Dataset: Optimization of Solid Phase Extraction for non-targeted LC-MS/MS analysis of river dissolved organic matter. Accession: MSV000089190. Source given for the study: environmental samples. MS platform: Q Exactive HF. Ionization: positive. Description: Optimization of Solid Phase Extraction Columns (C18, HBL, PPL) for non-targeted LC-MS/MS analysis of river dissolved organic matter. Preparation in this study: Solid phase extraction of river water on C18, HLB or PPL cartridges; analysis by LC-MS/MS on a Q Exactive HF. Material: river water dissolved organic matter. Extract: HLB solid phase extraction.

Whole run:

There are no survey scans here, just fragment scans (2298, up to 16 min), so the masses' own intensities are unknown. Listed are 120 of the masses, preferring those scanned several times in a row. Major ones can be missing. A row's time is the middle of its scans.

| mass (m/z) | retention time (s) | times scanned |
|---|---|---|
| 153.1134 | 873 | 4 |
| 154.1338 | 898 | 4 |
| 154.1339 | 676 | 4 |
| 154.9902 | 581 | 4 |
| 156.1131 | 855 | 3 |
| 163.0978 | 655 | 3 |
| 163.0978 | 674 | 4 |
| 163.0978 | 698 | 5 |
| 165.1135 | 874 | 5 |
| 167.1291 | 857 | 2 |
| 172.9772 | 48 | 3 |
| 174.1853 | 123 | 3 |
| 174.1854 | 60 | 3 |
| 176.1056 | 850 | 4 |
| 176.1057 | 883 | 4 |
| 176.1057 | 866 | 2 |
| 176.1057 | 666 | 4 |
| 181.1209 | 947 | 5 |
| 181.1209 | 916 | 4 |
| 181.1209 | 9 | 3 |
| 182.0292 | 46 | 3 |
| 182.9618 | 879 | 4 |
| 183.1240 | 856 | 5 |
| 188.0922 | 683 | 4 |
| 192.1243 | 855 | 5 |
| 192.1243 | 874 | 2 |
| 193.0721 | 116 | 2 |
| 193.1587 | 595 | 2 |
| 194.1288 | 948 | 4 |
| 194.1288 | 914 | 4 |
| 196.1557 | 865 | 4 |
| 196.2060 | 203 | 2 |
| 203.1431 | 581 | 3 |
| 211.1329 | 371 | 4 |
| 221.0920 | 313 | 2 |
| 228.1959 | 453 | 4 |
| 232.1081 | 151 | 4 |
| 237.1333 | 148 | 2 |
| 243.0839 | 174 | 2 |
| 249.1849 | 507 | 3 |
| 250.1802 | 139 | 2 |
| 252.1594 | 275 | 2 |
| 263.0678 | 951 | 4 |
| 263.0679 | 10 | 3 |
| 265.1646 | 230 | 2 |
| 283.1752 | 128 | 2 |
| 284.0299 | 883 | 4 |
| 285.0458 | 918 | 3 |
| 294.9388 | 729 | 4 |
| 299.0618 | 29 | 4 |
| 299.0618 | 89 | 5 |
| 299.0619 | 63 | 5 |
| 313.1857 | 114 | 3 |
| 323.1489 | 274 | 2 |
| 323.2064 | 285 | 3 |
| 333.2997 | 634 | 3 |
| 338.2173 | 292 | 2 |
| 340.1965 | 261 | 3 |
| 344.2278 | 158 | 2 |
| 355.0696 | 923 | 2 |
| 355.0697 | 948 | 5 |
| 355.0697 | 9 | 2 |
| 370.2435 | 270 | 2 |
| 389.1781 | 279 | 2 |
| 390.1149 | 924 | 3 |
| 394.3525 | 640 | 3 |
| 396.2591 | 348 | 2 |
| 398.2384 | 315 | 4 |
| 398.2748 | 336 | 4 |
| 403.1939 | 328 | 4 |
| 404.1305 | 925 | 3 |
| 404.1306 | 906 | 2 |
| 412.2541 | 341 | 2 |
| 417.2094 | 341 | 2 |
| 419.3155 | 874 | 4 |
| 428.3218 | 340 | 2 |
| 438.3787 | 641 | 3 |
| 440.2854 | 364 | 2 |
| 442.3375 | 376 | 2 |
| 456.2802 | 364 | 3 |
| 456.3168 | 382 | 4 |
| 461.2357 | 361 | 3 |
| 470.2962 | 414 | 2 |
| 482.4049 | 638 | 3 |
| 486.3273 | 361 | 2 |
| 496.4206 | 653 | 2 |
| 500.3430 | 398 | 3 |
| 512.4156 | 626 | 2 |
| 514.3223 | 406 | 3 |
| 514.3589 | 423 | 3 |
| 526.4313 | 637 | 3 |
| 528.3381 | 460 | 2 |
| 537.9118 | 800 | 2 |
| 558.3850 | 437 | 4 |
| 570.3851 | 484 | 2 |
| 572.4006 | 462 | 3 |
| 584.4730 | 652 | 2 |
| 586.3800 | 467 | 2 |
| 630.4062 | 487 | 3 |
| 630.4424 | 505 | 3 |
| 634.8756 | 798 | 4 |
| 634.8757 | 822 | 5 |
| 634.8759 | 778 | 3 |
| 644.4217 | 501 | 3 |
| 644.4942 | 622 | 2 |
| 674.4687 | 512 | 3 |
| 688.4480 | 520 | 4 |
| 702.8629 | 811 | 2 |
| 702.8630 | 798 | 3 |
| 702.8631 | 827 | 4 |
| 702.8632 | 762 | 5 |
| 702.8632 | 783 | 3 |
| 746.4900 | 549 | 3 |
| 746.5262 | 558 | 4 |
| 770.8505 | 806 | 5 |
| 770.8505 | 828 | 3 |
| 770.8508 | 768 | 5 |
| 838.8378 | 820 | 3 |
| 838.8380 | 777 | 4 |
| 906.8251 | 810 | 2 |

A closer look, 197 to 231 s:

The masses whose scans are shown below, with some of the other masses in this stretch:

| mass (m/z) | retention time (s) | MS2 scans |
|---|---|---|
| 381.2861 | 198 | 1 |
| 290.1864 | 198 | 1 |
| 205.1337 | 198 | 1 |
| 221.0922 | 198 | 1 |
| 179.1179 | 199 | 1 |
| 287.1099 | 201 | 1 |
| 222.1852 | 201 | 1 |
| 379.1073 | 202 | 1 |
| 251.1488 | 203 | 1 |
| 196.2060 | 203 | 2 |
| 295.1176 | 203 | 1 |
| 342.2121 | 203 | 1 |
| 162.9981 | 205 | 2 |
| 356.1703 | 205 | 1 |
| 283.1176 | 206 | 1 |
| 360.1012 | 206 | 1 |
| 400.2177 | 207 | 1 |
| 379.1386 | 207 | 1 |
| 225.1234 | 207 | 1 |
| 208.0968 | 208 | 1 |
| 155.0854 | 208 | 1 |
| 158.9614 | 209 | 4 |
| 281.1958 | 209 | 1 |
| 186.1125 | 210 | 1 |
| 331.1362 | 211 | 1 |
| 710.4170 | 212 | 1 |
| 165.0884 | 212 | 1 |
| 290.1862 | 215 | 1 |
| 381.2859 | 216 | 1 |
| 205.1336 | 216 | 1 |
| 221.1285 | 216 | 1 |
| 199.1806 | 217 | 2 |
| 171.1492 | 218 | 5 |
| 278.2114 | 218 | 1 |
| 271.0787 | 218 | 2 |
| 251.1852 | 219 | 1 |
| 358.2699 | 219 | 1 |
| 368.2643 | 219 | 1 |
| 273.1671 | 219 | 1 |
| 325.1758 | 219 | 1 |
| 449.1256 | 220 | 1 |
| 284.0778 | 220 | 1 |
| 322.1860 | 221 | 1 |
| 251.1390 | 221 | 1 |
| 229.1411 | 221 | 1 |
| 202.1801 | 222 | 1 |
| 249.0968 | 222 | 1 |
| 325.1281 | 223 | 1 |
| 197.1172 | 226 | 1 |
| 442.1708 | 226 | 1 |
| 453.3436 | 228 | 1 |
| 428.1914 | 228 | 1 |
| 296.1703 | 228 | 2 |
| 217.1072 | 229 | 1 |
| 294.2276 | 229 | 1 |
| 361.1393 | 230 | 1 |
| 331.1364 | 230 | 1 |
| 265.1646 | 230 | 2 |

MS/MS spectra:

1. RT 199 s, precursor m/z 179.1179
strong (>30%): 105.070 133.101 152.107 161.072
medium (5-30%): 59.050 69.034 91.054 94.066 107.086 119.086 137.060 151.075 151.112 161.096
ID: The ion is C10H15N2O+. Estimated probability 1.00.
Peaks: 152.107 C9H14NO+ (loss of HCN); 119.086 C9H11+ (loss of CH4N2O); 107.086 C8H11+ (loss of C2H4N2O); 105.070 C8H9+ (loss of C2H6N2O); 94.066 C6H8N+ (loss of C4H7NO); 91.054 C7H7+ (loss of C3H8N2O); 69.034 C4H5O+ (loss of C6H10N2); 59.050 C3H7O+ (loss of C7H8N2)

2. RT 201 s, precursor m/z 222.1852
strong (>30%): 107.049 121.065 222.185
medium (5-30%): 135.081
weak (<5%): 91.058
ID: The ion is C14H24NO+. Estimated probability 1.00. Class: Benzene and substituted derivatives.
Peaks: 222.185 C14H24NO+ (precursor); 135.081 C9H11O+ (loss of C5H13N); 121.065 C8H9O+ (loss of C6H15N); 107.049 C7H7O+ (loss of C7H17N)

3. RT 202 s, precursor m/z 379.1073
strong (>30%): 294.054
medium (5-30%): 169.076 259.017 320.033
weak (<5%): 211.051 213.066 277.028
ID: Neutral formula C16H18N4O5S ([M+H]+); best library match Torasemidecarboxylic acid, SMILES CC(C)NC(=O)NS(=O)(=O)c1cnccc1Nc1cccc(C(=O)O)c1.
Peaks: 320.033 C13H10N3O5S+ (loss of C3H9N); 294.054 C12H12N3O4S+ (loss of C4H7NO); 277.028 C12H9N2O4S+ (loss of C4H10N2O); 259.017 C12H7N2O3S+ (loss of C4H12N2O2)

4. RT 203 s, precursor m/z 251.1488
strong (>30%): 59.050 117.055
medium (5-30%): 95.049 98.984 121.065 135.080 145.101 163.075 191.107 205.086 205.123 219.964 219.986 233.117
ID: C11H23O6+; most likely C11H22O6 as [M+H]+. No structure assigned. Estimated probability 0.75.
Peaks: 163.075 C10H11O2+; 135.080 C9H11O+; 121.065 C8H9O+; 117.055 C5H9O3+ (loss of C6H14O3); 95.049 C6H7O+; 59.050 C3H7O+ (loss of C8H16O5)

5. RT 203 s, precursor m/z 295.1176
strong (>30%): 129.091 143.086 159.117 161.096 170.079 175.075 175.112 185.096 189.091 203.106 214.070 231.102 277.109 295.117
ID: C15H19O6+; most likely C15H18O6 as [M+H]+. No structure assigned. Estimated probability 1.00.
Peaks: 295.117 C15H19O6+ (precursor); 231.102 C14H15O3+ (loss of CH2O2 + H2O); 189.091 C12H13O2+ (loss of C3H6O4); 185.096 C13H13O+ (loss of C2H6O5); 175.112 C12H15O+ (loss of C3H4O5); 175.075 C11H11O2+ (loss of C4H8O4); 161.096 C11H13O+ (loss of C4H6O5); 159.117 C12H15+ (loss of C3H4O6); 143.086 C11H11+ (loss of C4H8O6); 129.091 C7H13O2+ (loss of C8H6O4)
Structure candidates for C15H18O6 [M+H]+, most likely first: Tutin, C=C(C)C1C2OC(=O)C1C1(O)C3OC3C3(CO3)C1(C)C2O: 29%; CC1C(=O)OC2CC3=CC(CC4OC4(C)C(O)C21)OC3=O: 10%; other: 61%

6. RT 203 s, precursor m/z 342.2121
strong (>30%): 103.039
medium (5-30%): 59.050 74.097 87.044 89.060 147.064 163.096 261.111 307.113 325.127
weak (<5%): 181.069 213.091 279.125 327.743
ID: C14H32NO8+; most likely C14H28O8 as [M+NH4]+. No structure assigned. Estimated probability 0.90.
Peaks: 163.096 C7H15O4+ (loss of C7H17NO4); 103.039 C4H7O3+; 89.060 C4H9O2+; 87.044 C4H7O2+; 59.050 C3H7O+

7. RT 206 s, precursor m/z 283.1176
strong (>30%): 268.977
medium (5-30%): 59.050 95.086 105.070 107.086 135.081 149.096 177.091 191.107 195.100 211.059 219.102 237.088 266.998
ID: Ion formula probably C14H19O6+. Some main peaks are unassigned, so the spectrum may be mixed.

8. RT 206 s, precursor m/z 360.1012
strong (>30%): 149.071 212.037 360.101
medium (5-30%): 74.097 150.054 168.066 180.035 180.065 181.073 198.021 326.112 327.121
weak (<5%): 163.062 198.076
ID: Putatively Omeprazole sulfide 5-carboxylic acid (C17H17N3O4S, [M+H]+): COc1ccc2[nH]c(SCc3ncc(C(=O)O)c(OC)c3C)nc2c1.
Peaks: 360.101 C17H18N3O4S+ (precursor); 327.121 C17H17N3O4+•; 212.037 C9H10NO3S+ (loss of C8H8N2O); 181.073 C9H11NO3+•; 180.065 C9H10NO3+ (loss of C8H8N2OS); 180.035 C8H8N2OS+•; 150.054 C8H8NO2+; 149.071 C8H9N2O+

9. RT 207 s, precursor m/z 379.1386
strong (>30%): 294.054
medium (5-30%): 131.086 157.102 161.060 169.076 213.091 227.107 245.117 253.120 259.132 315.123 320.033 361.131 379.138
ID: Ion formula probably C19H23O8+.

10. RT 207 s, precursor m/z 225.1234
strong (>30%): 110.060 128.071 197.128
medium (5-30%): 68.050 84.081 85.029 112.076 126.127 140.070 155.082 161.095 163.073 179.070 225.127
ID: C11H17N2O3+; most likely C11H16N2O3 as [M+H]+. No structure assigned. Estimated probability 0.77.
Peaks: 197.128 C10H17N2O2+ (loss of CO); 179.070 C10H11O3+ (loss of CH6N2); 155.082 C7H11N2O2+ (loss of C4H6O); 140.070 C7H10NO2+ (loss of C4H7NO); 128.071 C6H10NO2+ (loss of C5H7NO); 126.127 C8H16N+ (loss of C3HNO3); 112.076 C6H10NO+ (loss of C5H7NO2); 110.060 C6H8NO+ (loss of C5H9NO2); 85.029 C4H5O2+ (loss of C7H12N2O); 84.081 C5H10N+ (loss of C6H7NO3); 68.050 C4H6N+ (loss of C7H11NO3)

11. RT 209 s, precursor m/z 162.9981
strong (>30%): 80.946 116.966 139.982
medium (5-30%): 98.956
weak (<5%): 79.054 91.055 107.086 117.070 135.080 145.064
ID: Reads as inorganic or metal-containing ion. This scan alone may not settle the call. Estimated probability 0.78.

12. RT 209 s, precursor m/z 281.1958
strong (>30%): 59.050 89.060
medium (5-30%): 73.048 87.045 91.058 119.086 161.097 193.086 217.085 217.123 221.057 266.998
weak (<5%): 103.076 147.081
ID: C13H29O6+; most likely C13H28O6 as [M+H]+. No structure assigned. Estimated probability 0.84.
Peaks: 147.081 C10H11O+; 119.086 C9H11+; 103.076 C5H11O2+ (loss of C8H18O4); 89.060 C4H9O2+ (loss of C9H20O4); 87.045 C4H7O2+; 59.050 C3H7O+

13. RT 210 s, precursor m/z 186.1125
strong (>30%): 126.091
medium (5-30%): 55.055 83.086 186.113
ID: The ion is C9H16NO3+. Estimated probability 0.99.
Peaks: 186.113 C9H16NO3+ (precursor); 126.091 C7H12NO+ (loss of C2H4O2); 83.086 C6H11+ (loss of C3H5NO3); 55.055 C4H7+ (loss of C5H9NO3)

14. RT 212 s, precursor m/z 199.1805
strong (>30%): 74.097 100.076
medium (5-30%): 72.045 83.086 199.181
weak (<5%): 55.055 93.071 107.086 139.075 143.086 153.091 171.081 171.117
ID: C11H23N2O+; most likely C11H22N2O as [M+H]+. No structure assigned. Estimated probability 0.93.
Peaks: 199.181 C11H23N2O+ (precursor); 107.086 C8H11+; 100.076 C5H10NO+ (loss of C6H13N); 83.086 C6H11+ (loss of C5H12N2O); 74.097 C4H12N+ (loss of C7H11NO); 72.045 C3H6NO+ (loss of C8H17N)
Structure candidates for C11H22N2O [M+H]+, most likely first: 3-cyclohexyl-1,1-diethylurea, CCN(CC)C(=O)NC1CCCCC1: 20%; other: 80%

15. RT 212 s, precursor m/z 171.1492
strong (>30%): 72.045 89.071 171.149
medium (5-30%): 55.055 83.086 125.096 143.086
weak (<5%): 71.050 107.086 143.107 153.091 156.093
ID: C9H19N2O+; most likely C9H18N2O as [M+H]+. No structure assigned. Estimated probability 0.89.
Peaks: 171.149 C9H19N2O+ (precursor); 125.096 C8H13O+ (loss of CH6N2); 107.086 C8H11+; 89.071 C3H9N2O+ (loss of C6H10); 83.086 C6H11+ (loss of C3H8N2O); 72.045 C3H6NO+ (loss of C6H13N); 55.055 C4H7+ (loss of C5H12N2O)
Structure candidates for C9H18N2O [M+H]+, most likely first: 3-Cyclohexyl-1,1-dimethylurea, CN(C)C(=O)NC1CCCCC1: 23%; other: 77%

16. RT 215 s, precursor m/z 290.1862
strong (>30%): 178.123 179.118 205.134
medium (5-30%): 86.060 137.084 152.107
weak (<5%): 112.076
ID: Ion formula probably C16H24N3O2+. Estimated probability 0.70.
Peaks: 205.134 C12H17N2O+ (loss of C4H7NO); 179.118 C10H15N2O+ (loss of C6H9NO); 178.123 C11H16NO+ (loss of C5H8N2O); 152.107 C9H14NO+ (loss of C7H10N2O); 112.076 C6H10NO+ (loss of C10H14N2O); 86.060 C4H8NO+

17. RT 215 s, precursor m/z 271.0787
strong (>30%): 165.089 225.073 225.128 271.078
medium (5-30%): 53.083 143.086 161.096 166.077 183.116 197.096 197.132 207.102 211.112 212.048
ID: The ion is C10H16NaO7+. Another ion of the same compound would help confirm this.

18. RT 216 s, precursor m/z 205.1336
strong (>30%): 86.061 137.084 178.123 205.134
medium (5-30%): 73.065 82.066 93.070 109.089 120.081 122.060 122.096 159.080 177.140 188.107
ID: The ion is C12H17N2O+. Estimated probability 0.96.
Peaks: 205.134 C12H17N2O+ (precursor); 188.107 C12H14NO+ (loss of NH3); 178.123 C11H16NO+ (loss of HCN); 177.140 C11H17N2+ (loss of CO); 159.080 C11H11O+ (loss of CH6N2); 137.084 C8H11NO+•; 122.096 C8H12N+ (loss of C4H5NO); 122.060 C7H8NO+ (loss of C5H9N); 120.081 C8H10N+ (loss of C4H7NO); 93.070 C7H9+ (loss of C5H8N2O); 86.061 C4H8NO+ (loss of C8H9N); 82.066 C5H8N+ (loss of C7H9NO); 73.065 C4H9O+ (loss of C8H8N2)

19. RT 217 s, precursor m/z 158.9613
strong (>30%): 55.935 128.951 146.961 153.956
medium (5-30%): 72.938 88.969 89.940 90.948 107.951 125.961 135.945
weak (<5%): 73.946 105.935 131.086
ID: Reads as salt cluster ion. Estimated probability 0.80.

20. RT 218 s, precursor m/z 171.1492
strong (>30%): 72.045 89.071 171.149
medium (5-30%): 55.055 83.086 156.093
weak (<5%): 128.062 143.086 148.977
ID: C9H19N2O+; most likely C9H18N2O as [M+H]+. No structure assigned. Estimated probability 0.90.
Peaks: 171.149 C9H19N2O+ (precursor); 89.071 C3H9N2O+ (loss of C6H10); 83.086 C6H11+ (loss of C3H8N2O); 72.045 C3H6NO+ (loss of C6H13N); 55.055 C4H7+ (loss of C5H12N2O)
Structure candidates for C9H18N2O [M+H]+, most likely first: 3-Cyclohexyl-1,1-dimethylurea, CN(C)C(=O)NC1CCCCC1: 24%; other: 76%

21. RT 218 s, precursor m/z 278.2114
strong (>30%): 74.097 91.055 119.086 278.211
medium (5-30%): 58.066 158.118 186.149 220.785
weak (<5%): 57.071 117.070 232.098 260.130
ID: The ion is C17H28NO2+. Estimated probability 0.99.
Peaks: 278.211 C17H28NO2+ (precursor); 186.149 C10H20NO2+ (loss of C7H8); 158.118 C8H16NO2+ (loss of C9H12); 119.086 C9H11+ (loss of C8H17NO2); 91.055 C7H7+ (loss of C10H21NO2); 74.097 C4H12N+; 58.066 C3H8N+; 57.071 C4H9+
Structure candidates for C17H28NO2 [M]+, most likely first: C[N+](C)(CCCCCCCC(=O)O)Cc1ccccc1 (in silico): 17%; other: 83%

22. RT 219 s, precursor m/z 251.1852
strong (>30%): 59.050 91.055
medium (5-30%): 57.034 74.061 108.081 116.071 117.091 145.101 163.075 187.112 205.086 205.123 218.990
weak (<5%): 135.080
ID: Tentatively Tetrapropylene glycol, CC(O)COC(C)COC(C)COC(C)CO or a related isomer (C12H26O5, [M+H]+). Estimated probability 0.50.
Peaks: 135.080 C9H11O+; 117.091 C6H13O2+ (loss of C6H14O3); 91.055 C7H7+; 59.050 C3H7O+ (loss of C9H20O4); 57.034 C3H5O+
Structure candidates for C12H26O5 [M+H]+, most likely first: Tetrapropylene glycol, CC(O)COC(C)COC(C)COC(C)CO: 39%; other: 61%

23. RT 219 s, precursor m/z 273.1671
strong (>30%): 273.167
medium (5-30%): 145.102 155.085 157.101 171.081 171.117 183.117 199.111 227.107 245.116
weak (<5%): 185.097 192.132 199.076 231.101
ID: Appears at about the same time as scan 22, and the two masses fit one molecule, C12H26O5, as [M+H]+ there and [M+Na]+ here. The ion is then C12H26NaO5+.

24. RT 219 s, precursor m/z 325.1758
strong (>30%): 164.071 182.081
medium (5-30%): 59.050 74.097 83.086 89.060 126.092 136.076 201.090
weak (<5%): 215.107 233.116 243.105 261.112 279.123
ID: Ion formula probably C16H25N2O5+. This spectrum alone may not be enough to confirm it. Estimated probability 0.72.
Peaks: 279.123 C15H19O5+ (loss of CH6N2); 261.112 C15H17O4+; 215.107 C14H15O2+; 182.081 C9H12NO3+ (loss of C7H13NO2); 164.071 C9H10NO2+ (loss of C7H15NO3); 136.076 C8H10NO+ (loss of C8H15NO4); 126.092 C7H12NO+ (loss of C9H13NO4); 89.060 C4H9O2+; 83.086 C6H11+; 74.097 C4H12N+; 59.050 C3H7O+

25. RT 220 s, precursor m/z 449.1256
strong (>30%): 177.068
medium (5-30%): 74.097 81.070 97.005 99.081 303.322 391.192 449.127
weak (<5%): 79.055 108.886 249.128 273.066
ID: Tentatively CCC1(COP(C)(=O)OCC2(CC)COP(C)(=O)OC2)COP(C)(=O)OC1 (C15H31O9P3, [M+H]+). Estimated probability 0.66.
Peaks: 449.127 C15H32O9P3+ (precursor); 273.066 C8H19O6P2+ (loss of C7H13O3P); 177.068 C7H14O3P+; 99.081 C6H11O+; 97.005 CH6O3P+; 81.070 C6H9+
Structure candidates for C15H31O9P3 [M+H]+, most likely first: CCC1(COP(C)(=O)OCC2(CC)COP(C)(=O)OC2)COP(C)(=O)OC1: 66%; other: 34%

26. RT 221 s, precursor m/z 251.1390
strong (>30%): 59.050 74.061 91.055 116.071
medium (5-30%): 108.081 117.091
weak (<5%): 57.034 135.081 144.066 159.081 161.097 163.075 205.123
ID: [M+H]+ of C13H18N2O3: Lacosamide, COCC(NC(C)=O)C(=O)NCc1ccccc1. Estimated probability 0.98. Class: Carboxylic acids and derivatives.
Peaks: 144.066 C6H10NO3+ (loss of C7H9N); 117.091 C6H13O2+ (loss of C7H6N2O); 116.071 C5H10NO2+ (loss of C8H9NO); 108.081 C7H10N+ (loss of C6H9NO3); 91.055 C7H7+ benzyl/tropylium; 74.061 C3H8NO+ (loss of C10H11NO2); 59.050 C3H7O+ (loss of C10H12N2O2); 57.034 C3H5O+ (loss of C10H14N2O2)
Structure candidates for C13H18N2O3 [M+H]+, most likely first: Lacosamide, COCC(NC(C)=O)C(=O)NCc1ccccc1: 98%; other: 2%

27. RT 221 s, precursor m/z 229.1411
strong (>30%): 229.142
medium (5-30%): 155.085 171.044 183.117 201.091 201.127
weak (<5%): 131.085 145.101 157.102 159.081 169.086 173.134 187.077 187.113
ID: Ion formula probably C10H22NaO4+. Another ion of the same compound would help confirm this.

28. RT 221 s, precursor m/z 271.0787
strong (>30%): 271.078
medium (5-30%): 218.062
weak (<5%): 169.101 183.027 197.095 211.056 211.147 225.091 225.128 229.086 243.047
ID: The ion is C10H16NaO7+. Another ion of the same compound would help confirm this.

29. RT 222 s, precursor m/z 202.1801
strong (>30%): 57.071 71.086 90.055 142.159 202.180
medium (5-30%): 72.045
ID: C11H24NO2+; most likely C11H23NO2 as [M+H]+. No structure assigned. Estimated probability 0.99.
Peaks: 202.180 C11H24NO2+ (precursor); 142.159 C9H20N+ (loss of C2H4O2); 90.055 C3H8NO2+ (loss of C8H16); 72.045 C3H6NO+ (loss of C8H18O); 71.086 C5H11+ (loss of C6H13NO2); 57.071 C4H9+ (loss of C7H15NO2)

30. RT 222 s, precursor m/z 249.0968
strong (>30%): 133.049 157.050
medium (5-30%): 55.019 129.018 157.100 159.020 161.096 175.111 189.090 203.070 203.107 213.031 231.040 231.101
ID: C10H17O7+; most likely C10H16O7 as [M+H]+. No structure assigned. Estimated probability 0.97.
Peaks: 157.050 C7H9O4+ (loss of C3H8O3); 133.049 C5H9O4+ (loss of C5H8O3); 129.018 C5H5O4+ (loss of C5H12O3); 55.019 C3H3O+ (loss of C7H14O6)

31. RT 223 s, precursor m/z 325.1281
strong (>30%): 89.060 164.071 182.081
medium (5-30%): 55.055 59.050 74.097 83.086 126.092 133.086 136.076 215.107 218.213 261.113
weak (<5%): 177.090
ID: Ion formula probably C16H21O7+. Some main peaks are unassigned, so the spectrum may be mixed.

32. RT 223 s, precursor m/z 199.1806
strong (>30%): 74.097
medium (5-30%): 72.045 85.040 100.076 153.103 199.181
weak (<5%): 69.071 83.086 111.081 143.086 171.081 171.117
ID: C11H23N2O+; most likely C11H22N2O as [M+H]+. No structure assigned. Estimated probability 0.93.
Peaks: 199.181 C11H23N2O+ (precursor); 100.076 C5H10NO+ (loss of C6H13N); 85.040 C3H5N2O+ (loss of C8H18); 83.086 C6H11+ (loss of C5H12N2O); 74.097 C4H12N+ (loss of C7H11NO); 72.045 C3H6NO+ (loss of C8H17N)
Structure candidates for C11H22N2O [M+H]+, most likely first: 3-cyclohexyl-1,1-diethylurea, CCN(CC)C(=O)NC1CCCCC1: 20%; other: 80%

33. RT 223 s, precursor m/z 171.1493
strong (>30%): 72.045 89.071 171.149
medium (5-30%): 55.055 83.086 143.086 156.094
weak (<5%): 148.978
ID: C9H19N2O+; most likely C9H18N2O as [M+H]+. No structure assigned. Estimated probability 0.90.
Peaks: 171.149 C9H19N2O+ (precursor); 89.071 C3H9N2O+ (loss of C6H10); 83.086 C6H11+ (loss of C3H8N2O); 72.045 C3H6NO+ (loss of C6H13N); 55.055 C4H7+ (loss of C5H12N2O)
Structure candidates for C9H18N2O [M+H]+, most likely first: 3-Cyclohexyl-1,1-dimethylurea, CN(C)C(=O)NC1CCCCC1: 24%; other: 76%

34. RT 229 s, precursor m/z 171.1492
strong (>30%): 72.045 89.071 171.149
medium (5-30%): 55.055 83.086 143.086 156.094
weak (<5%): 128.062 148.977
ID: C9H19N2O+; most likely C9H18N2O as [M+H]+. No structure assigned. Estimated probability 0.90.
Peaks: 171.149 C9H19N2O+ (precursor); 89.071 C3H9N2O+ (loss of C6H10); 83.086 C6H11+ (loss of C3H8N2O); 72.045 C3H6NO+ (loss of C6H13N); 55.055 C4H7+ (loss of C5H12N2O)
Structure candidates for C9H18N2O [M+H]+, most likely first: 3-Cyclohexyl-1,1-dimethylurea, CN(C)C(=O)NC1CCCCC1: 24%; other: 76%

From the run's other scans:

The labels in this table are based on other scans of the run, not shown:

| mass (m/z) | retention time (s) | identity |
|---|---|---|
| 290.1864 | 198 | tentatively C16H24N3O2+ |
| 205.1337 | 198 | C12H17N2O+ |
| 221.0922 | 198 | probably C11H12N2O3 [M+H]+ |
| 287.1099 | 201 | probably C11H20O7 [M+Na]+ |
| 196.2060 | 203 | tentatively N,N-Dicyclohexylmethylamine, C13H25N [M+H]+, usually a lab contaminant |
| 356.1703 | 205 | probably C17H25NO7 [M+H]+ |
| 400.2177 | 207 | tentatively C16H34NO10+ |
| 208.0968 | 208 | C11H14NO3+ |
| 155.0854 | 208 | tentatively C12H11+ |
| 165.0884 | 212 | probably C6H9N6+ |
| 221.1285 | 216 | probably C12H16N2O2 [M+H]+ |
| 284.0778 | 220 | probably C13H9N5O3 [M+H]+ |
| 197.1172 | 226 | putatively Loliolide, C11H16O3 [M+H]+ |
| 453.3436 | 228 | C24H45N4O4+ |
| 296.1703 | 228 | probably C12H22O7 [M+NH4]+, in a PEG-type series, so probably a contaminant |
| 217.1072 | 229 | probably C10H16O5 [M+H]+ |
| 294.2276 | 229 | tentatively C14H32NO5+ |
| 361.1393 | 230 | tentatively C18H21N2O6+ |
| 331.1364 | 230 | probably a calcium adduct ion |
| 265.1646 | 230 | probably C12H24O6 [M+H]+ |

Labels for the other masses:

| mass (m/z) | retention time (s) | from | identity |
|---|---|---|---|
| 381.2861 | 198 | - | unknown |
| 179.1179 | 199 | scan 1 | C10H15N2O+ |
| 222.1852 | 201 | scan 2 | C14H24NO+ |
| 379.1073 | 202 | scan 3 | putatively Torasemidecarboxylic acid, C16H18N4O5S [M+H]+ |
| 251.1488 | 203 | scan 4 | probably C11H22O6 [M+H]+ |
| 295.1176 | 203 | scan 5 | probably C15H18O6 [M+H]+ |
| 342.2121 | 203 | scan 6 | probably C14H28O8 [M+NH4]+ |
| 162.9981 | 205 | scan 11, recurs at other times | probably an inorganic or metal-containing ion (perhaps background, or a peak's tail) |
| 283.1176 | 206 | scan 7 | tentatively C14H19O6+ (the spectrum may be mixed) |
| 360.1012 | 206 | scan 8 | putatively Omeprazole sulfide 5-carboxylic acid, C17H17N3O4S [M+H]+ |
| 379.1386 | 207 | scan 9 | tentatively C19H23O8+ |
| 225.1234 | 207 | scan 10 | probably C11H16N2O3 [M+H]+ |
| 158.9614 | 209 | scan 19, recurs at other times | probably a salt cluster ion (perhaps background, or a peak's tail) |
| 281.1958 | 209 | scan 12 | probably C13H28O6 [M+H]+ |
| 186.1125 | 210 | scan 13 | C9H16NO3+ |
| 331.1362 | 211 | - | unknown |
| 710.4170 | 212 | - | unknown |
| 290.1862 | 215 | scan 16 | tentatively C16H24N3O2+ |
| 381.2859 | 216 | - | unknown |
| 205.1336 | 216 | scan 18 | C12H17N2O+ |
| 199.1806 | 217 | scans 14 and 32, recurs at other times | probably C11H22N2O [M+H]+ (perhaps background, or a peak's tail) |
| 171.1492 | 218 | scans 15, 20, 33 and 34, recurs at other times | probably C9H18N2O [M+H]+ (perhaps background, or a peak's tail) |
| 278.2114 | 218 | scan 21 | C17H28NO2+ |
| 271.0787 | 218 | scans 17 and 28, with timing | probably [M+Na]+ of the molecule that gives 249.0968 (C10H16O7) |
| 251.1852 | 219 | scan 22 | tentatively Tetrapropylene glycol or an isomer, C12H26O5 [M+H]+, usually a lab contaminant |
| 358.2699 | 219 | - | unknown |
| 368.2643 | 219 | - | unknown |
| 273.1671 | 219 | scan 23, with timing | probably [M+Na]+ of the molecule that gives 251.1852 (tentatively Tetrapropylene glycol or an isomer), usually a lab contaminant |
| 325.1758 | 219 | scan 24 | tentatively C16H25N2O5+ |
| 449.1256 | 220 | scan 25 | tentatively CCC1(COP(C)(=O)OCC2(CC)COP(C)(=O)OC2)COP(C)(=O)OC1, C15H31O9P3 [M+H]+, usually a lab contaminant |
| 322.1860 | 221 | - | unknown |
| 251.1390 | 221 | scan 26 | Lacosamide, C13H18N2O3 [M+H]+ |
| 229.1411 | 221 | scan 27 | tentatively C10H22NaO4+ |
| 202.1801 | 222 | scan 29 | probably C11H23NO2 [M+H]+ |
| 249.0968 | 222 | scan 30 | probably C10H16O7 [M+H]+ |
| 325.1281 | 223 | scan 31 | tentatively C16H21O7+ (the spectrum may be mixed) |
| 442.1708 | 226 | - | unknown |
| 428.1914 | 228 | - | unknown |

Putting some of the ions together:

- At 219 s, 2 masses probably come from one molecule, tentatively Tetrapropylene glycol or an isomer (C12H26O5), usually a lab contaminant: 251.1852 [M+H]+ and 273.1671 [M+Na]+.
- At 222 s, 2 masses probably come from one molecule, C10H16O7: 249.0968 [M+H]+ and 271.0787 [M+Na]+.